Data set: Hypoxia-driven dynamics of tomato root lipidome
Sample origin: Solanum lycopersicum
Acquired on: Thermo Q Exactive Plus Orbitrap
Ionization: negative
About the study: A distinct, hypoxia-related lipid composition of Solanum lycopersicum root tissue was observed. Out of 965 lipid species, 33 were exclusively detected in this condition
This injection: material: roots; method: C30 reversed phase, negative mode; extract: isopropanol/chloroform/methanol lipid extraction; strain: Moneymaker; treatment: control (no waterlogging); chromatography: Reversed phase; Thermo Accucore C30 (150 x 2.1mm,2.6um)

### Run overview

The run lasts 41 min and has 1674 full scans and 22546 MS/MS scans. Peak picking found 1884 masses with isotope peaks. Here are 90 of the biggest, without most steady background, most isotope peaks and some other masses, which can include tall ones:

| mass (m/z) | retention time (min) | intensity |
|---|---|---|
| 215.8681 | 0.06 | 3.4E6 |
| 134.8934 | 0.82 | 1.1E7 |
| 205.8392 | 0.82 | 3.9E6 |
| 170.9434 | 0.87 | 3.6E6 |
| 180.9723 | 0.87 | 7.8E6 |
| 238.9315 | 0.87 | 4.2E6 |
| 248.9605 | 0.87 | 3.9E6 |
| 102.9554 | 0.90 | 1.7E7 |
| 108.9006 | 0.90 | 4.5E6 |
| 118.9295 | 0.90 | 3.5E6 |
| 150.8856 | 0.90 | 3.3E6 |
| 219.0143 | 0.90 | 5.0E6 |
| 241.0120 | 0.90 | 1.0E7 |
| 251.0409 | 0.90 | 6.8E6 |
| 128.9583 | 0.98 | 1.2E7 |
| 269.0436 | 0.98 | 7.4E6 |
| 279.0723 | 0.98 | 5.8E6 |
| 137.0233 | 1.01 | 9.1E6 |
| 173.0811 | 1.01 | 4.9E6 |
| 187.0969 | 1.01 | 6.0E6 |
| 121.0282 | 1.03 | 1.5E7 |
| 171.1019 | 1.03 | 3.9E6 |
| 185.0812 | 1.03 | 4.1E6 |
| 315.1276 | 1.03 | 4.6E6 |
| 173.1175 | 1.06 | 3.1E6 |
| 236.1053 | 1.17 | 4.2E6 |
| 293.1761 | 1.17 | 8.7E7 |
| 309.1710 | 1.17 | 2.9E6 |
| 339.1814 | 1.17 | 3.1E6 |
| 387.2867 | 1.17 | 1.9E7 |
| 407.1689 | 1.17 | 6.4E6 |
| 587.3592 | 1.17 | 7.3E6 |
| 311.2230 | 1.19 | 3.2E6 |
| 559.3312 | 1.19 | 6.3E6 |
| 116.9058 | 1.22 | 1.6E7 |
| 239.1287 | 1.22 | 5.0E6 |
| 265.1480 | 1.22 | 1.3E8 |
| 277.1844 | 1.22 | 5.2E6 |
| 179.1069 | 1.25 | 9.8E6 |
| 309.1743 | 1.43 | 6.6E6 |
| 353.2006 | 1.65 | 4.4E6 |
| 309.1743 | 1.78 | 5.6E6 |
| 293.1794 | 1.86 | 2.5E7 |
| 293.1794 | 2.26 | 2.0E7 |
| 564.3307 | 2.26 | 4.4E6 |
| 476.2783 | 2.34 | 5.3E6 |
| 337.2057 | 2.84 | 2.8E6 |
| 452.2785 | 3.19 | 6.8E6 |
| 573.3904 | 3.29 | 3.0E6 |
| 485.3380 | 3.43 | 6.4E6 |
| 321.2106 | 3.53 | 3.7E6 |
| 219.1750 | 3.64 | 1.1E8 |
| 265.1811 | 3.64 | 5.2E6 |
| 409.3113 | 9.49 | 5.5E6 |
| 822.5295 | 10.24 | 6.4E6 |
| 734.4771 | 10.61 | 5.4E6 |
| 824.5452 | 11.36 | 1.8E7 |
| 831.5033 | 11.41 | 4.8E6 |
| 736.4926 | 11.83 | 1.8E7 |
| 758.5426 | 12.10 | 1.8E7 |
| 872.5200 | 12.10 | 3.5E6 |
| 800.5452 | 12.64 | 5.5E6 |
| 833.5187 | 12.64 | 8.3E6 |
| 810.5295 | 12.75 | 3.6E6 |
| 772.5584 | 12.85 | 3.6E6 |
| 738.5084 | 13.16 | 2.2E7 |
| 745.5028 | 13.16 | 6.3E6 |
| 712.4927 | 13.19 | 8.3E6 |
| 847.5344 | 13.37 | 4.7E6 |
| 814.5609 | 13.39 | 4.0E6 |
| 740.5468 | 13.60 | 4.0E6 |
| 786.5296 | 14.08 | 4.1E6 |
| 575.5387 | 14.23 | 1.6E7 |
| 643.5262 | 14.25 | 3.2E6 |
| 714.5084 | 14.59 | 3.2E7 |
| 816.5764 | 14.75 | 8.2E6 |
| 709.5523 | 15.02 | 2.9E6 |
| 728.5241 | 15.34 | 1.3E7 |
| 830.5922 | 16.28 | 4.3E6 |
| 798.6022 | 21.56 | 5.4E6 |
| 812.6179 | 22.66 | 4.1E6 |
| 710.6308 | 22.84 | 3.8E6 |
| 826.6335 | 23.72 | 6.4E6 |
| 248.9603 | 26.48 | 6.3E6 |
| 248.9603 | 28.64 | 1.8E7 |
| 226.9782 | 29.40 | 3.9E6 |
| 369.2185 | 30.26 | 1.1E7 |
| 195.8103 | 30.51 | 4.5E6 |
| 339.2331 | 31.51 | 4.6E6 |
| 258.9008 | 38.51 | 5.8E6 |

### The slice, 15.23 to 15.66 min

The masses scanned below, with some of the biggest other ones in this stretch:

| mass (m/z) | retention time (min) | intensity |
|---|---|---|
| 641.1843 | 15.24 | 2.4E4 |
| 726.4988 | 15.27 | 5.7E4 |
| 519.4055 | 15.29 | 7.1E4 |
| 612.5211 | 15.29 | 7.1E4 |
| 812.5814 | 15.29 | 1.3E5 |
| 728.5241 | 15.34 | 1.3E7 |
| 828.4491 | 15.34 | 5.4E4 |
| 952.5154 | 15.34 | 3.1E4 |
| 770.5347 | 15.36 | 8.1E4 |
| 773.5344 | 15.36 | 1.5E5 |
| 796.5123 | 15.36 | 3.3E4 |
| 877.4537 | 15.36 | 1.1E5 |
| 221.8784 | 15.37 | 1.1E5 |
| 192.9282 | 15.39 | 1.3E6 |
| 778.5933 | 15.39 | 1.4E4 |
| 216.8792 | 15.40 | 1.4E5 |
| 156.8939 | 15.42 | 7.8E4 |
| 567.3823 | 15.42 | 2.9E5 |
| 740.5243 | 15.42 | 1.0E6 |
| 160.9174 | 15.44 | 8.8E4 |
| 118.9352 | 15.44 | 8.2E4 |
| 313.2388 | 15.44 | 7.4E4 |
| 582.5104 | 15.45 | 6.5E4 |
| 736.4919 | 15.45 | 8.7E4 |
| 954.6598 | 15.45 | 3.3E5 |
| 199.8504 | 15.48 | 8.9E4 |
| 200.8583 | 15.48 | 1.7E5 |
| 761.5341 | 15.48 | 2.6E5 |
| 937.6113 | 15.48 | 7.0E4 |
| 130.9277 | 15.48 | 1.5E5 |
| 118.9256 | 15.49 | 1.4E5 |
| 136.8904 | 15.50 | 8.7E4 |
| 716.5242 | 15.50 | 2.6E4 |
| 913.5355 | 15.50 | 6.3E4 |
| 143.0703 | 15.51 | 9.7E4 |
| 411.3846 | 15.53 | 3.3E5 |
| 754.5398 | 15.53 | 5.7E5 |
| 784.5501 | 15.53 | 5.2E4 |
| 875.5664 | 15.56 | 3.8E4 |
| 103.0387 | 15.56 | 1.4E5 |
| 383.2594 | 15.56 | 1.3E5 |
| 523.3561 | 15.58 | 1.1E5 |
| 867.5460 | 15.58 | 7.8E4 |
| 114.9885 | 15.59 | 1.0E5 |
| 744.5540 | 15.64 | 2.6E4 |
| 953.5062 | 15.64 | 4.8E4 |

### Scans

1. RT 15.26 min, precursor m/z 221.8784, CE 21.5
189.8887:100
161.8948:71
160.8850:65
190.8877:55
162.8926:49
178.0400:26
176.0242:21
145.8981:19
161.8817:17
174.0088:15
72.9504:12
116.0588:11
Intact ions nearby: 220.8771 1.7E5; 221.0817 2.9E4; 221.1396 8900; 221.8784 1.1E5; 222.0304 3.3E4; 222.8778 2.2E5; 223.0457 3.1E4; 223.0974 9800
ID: Likely inorganic or metal-containing ion. Estimated probability 0.80.

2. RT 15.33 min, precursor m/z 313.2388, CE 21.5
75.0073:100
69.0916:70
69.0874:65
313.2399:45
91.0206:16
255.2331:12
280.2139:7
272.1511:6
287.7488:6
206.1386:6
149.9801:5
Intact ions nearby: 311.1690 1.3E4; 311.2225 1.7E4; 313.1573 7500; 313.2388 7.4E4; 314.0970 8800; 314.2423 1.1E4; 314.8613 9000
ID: C18H33O4-; most likely C18H34O4 as [M-H]-. No structure assigned.

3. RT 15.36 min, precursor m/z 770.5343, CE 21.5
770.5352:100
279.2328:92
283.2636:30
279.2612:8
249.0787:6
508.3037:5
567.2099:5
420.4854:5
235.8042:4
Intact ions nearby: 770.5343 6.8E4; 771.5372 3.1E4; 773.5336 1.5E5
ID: C42H77NO9P-; most likely C42H78NO9P as [M-H]-. No structure assigned. Estimated probability 0.71. Class: Glycerophospholipids.

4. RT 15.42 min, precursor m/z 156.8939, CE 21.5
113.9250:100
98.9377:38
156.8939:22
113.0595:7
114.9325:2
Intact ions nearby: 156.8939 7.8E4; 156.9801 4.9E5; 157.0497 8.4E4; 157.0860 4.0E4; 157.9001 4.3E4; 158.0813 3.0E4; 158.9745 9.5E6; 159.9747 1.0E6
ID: Likely inorganic or metal-containing ion. Estimated probability 0.80. The spectrum may be mixed.

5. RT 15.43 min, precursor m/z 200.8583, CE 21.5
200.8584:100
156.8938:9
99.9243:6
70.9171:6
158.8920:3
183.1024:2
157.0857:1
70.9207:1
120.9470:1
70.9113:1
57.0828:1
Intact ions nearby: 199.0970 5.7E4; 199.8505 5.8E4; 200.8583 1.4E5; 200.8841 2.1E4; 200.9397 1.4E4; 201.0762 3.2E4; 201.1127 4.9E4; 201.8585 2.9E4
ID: Likely inorganic or metal-containing ion. Estimated probability 0.80.

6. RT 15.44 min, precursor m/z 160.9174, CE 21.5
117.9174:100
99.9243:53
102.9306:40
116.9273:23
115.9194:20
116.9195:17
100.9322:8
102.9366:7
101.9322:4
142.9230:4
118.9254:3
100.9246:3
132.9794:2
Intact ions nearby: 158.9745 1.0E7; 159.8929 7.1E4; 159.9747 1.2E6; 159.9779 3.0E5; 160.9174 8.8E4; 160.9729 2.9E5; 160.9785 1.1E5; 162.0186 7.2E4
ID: Likely inorganic or metal-containing ion. Estimated probability 0.80. The spectrum may be mixed.

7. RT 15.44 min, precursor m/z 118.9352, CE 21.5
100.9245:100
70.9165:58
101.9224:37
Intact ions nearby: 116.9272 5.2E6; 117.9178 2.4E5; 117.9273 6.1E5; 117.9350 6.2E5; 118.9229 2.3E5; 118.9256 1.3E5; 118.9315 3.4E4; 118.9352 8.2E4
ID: Likely inorganic or metal-containing ion. A better scan would help confirm this. Estimated probability 0.78. The spectrum may be mixed.

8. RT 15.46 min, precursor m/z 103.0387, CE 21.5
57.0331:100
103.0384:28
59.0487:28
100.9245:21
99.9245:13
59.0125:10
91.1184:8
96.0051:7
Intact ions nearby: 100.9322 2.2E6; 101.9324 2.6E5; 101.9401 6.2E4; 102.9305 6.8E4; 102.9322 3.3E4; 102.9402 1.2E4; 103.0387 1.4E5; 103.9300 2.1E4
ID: Losses from the precursor: CO2 to 59.0487, CH2O2 to 57.0331.

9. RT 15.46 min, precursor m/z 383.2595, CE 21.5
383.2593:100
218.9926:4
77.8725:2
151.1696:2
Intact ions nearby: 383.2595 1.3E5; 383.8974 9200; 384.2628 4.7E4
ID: Best ion formula, uncertain: C25H35O3-.

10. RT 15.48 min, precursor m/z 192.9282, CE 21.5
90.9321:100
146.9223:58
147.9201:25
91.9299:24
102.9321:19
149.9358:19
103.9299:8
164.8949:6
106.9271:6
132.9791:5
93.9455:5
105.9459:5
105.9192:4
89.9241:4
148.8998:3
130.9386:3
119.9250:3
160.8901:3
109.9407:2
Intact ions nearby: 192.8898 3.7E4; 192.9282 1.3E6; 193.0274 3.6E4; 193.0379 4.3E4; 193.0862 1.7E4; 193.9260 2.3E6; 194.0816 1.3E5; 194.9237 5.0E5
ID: Likely inorganic or metal-containing ion. Estimated probability 0.80.

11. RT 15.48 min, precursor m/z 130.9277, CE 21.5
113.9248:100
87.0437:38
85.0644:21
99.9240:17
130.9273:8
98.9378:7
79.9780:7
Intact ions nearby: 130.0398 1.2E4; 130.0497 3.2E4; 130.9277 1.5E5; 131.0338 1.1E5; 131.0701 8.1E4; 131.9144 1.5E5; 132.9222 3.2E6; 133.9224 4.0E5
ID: Likely inorganic or metal-containing ion. Estimated probability 0.80. The spectrum may be mixed.

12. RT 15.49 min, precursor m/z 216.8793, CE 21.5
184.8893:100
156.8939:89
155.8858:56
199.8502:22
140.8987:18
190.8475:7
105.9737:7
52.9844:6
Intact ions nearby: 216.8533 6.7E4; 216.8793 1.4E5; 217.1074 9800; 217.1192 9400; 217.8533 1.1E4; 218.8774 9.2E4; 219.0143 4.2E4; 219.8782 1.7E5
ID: Likely inorganic or metal-containing ion. Estimated probability 0.80.

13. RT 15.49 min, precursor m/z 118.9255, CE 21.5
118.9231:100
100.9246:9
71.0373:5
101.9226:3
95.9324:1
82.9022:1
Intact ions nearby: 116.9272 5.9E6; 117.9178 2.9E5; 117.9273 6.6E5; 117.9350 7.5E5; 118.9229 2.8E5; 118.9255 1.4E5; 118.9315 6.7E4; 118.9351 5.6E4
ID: Likely inorganic or metal-containing ion. Estimated probability 0.65. The spectrum may be mixed.

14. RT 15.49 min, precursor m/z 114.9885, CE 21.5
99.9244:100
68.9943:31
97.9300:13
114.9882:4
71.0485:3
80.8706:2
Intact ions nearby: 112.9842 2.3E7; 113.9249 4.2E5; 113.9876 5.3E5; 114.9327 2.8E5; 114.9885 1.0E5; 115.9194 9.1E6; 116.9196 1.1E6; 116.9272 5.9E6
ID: Likely inorganic or metal-containing ion. A better scan would help confirm this. Estimated probability 0.78. The spectrum may be mixed.

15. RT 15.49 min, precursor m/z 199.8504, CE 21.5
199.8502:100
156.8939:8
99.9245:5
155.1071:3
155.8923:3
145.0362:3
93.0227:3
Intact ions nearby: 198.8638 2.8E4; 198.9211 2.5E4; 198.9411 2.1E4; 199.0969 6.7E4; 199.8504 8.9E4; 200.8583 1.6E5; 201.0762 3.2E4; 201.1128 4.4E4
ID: Likely inorganic or metal-containing ion. Estimated probability 0.80.

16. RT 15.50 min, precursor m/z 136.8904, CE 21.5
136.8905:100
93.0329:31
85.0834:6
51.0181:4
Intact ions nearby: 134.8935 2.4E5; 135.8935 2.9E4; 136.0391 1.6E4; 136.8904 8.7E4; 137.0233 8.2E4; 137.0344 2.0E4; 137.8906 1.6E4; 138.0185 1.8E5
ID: Likely inorganic or metal-containing ion. A better scan would help confirm this. Estimated probability 0.78. The spectrum may be mixed.

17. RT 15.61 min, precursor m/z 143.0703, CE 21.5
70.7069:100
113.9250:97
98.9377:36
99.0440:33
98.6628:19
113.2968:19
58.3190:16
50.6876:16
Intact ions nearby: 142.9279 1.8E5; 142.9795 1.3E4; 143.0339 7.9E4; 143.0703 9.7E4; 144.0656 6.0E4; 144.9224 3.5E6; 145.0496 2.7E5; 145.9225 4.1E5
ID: Likely inorganic or metal-containing ion. A better scan would help confirm this. Estimated probability 0.78. The spectrum may be mixed.

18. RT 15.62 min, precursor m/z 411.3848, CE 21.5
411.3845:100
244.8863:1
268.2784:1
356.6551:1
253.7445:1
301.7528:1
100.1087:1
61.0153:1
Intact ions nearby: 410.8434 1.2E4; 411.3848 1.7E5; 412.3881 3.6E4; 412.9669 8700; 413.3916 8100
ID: Best ion formula, uncertain: C26H51O3-. A better scan would help confirm this.

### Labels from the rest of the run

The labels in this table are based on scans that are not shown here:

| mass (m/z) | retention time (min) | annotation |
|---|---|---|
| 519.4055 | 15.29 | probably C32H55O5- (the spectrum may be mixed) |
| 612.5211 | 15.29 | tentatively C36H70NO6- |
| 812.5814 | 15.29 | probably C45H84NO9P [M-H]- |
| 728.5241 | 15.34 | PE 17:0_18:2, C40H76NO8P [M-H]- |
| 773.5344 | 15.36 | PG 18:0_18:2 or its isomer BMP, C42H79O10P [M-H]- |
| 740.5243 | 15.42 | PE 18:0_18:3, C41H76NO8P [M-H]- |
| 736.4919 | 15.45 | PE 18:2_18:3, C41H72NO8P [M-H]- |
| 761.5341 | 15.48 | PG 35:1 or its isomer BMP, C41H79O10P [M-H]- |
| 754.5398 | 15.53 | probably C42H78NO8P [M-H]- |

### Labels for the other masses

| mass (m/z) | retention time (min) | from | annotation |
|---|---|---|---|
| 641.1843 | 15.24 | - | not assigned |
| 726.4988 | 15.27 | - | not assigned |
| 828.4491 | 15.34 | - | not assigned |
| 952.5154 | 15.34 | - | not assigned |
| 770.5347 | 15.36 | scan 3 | probably C42H78NO9P [M-H]- |
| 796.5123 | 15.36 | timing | probably [M-H+HCOONa]- of the molecule that gives 728.5241 (PE 17:0_18:2) |
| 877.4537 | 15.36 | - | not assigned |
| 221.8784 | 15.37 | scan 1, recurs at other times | probably an inorganic or metal-containing ion (perhaps background, or a peak's tail) |
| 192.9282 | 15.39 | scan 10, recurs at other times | probably an inorganic or metal-containing ion (perhaps background, or a peak's tail) |
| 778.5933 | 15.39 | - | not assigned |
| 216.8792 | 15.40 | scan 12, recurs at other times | probably an inorganic or metal-containing ion (perhaps background, or a peak's tail) |
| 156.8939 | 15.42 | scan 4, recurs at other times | probably an inorganic or metal-containing ion (perhaps background, or a peak's tail) |
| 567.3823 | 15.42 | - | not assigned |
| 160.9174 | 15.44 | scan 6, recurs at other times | probably an inorganic or metal-containing ion (perhaps background, or a peak's tail) |
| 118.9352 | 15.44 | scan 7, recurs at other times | probably an inorganic or metal-containing ion (perhaps background, or a peak's tail) |
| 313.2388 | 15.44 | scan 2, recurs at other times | probably C18H34O4 [M-H]- (perhaps background, or a peak's tail) |
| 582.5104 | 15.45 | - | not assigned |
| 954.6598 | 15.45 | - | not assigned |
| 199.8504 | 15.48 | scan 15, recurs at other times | probably an inorganic or metal-containing ion (perhaps background, or a peak's tail) |
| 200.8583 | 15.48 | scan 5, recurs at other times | probably an inorganic or metal-containing ion (perhaps background, or a peak's tail) |
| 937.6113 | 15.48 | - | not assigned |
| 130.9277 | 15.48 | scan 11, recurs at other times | probably an inorganic or metal-containing ion (perhaps background, or a peak's tail) |
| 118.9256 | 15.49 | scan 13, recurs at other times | probably an inorganic or metal-containing ion (perhaps background, or a peak's tail) |
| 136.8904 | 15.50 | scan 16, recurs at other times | probably an inorganic or metal-containing ion (perhaps background, or a peak's tail) |
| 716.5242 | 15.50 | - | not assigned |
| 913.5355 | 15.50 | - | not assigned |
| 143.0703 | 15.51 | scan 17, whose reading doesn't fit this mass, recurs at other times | not assigned (perhaps background, or a peak's tail) |
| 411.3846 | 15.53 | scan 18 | tentatively C26H51O3- |
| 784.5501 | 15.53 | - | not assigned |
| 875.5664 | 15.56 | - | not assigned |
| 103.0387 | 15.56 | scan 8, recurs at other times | not assigned (perhaps background, or a peak's tail) |
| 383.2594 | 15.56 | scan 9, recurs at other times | tentatively C25H35O3- (perhaps background, or a peak's tail) |
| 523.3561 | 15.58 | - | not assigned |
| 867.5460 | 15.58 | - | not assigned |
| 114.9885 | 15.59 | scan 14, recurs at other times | probably an inorganic or metal-containing ion (perhaps background, or a peak's tail) |
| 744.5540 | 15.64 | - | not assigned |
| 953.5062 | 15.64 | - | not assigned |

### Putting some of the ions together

- At 15.34 min, 2 masses probably come from one molecule, PE 17:0_18:2 (C40H76NO8P): 728.5241 [M-H]- and 796.5123 [M-H+HCOONa]-.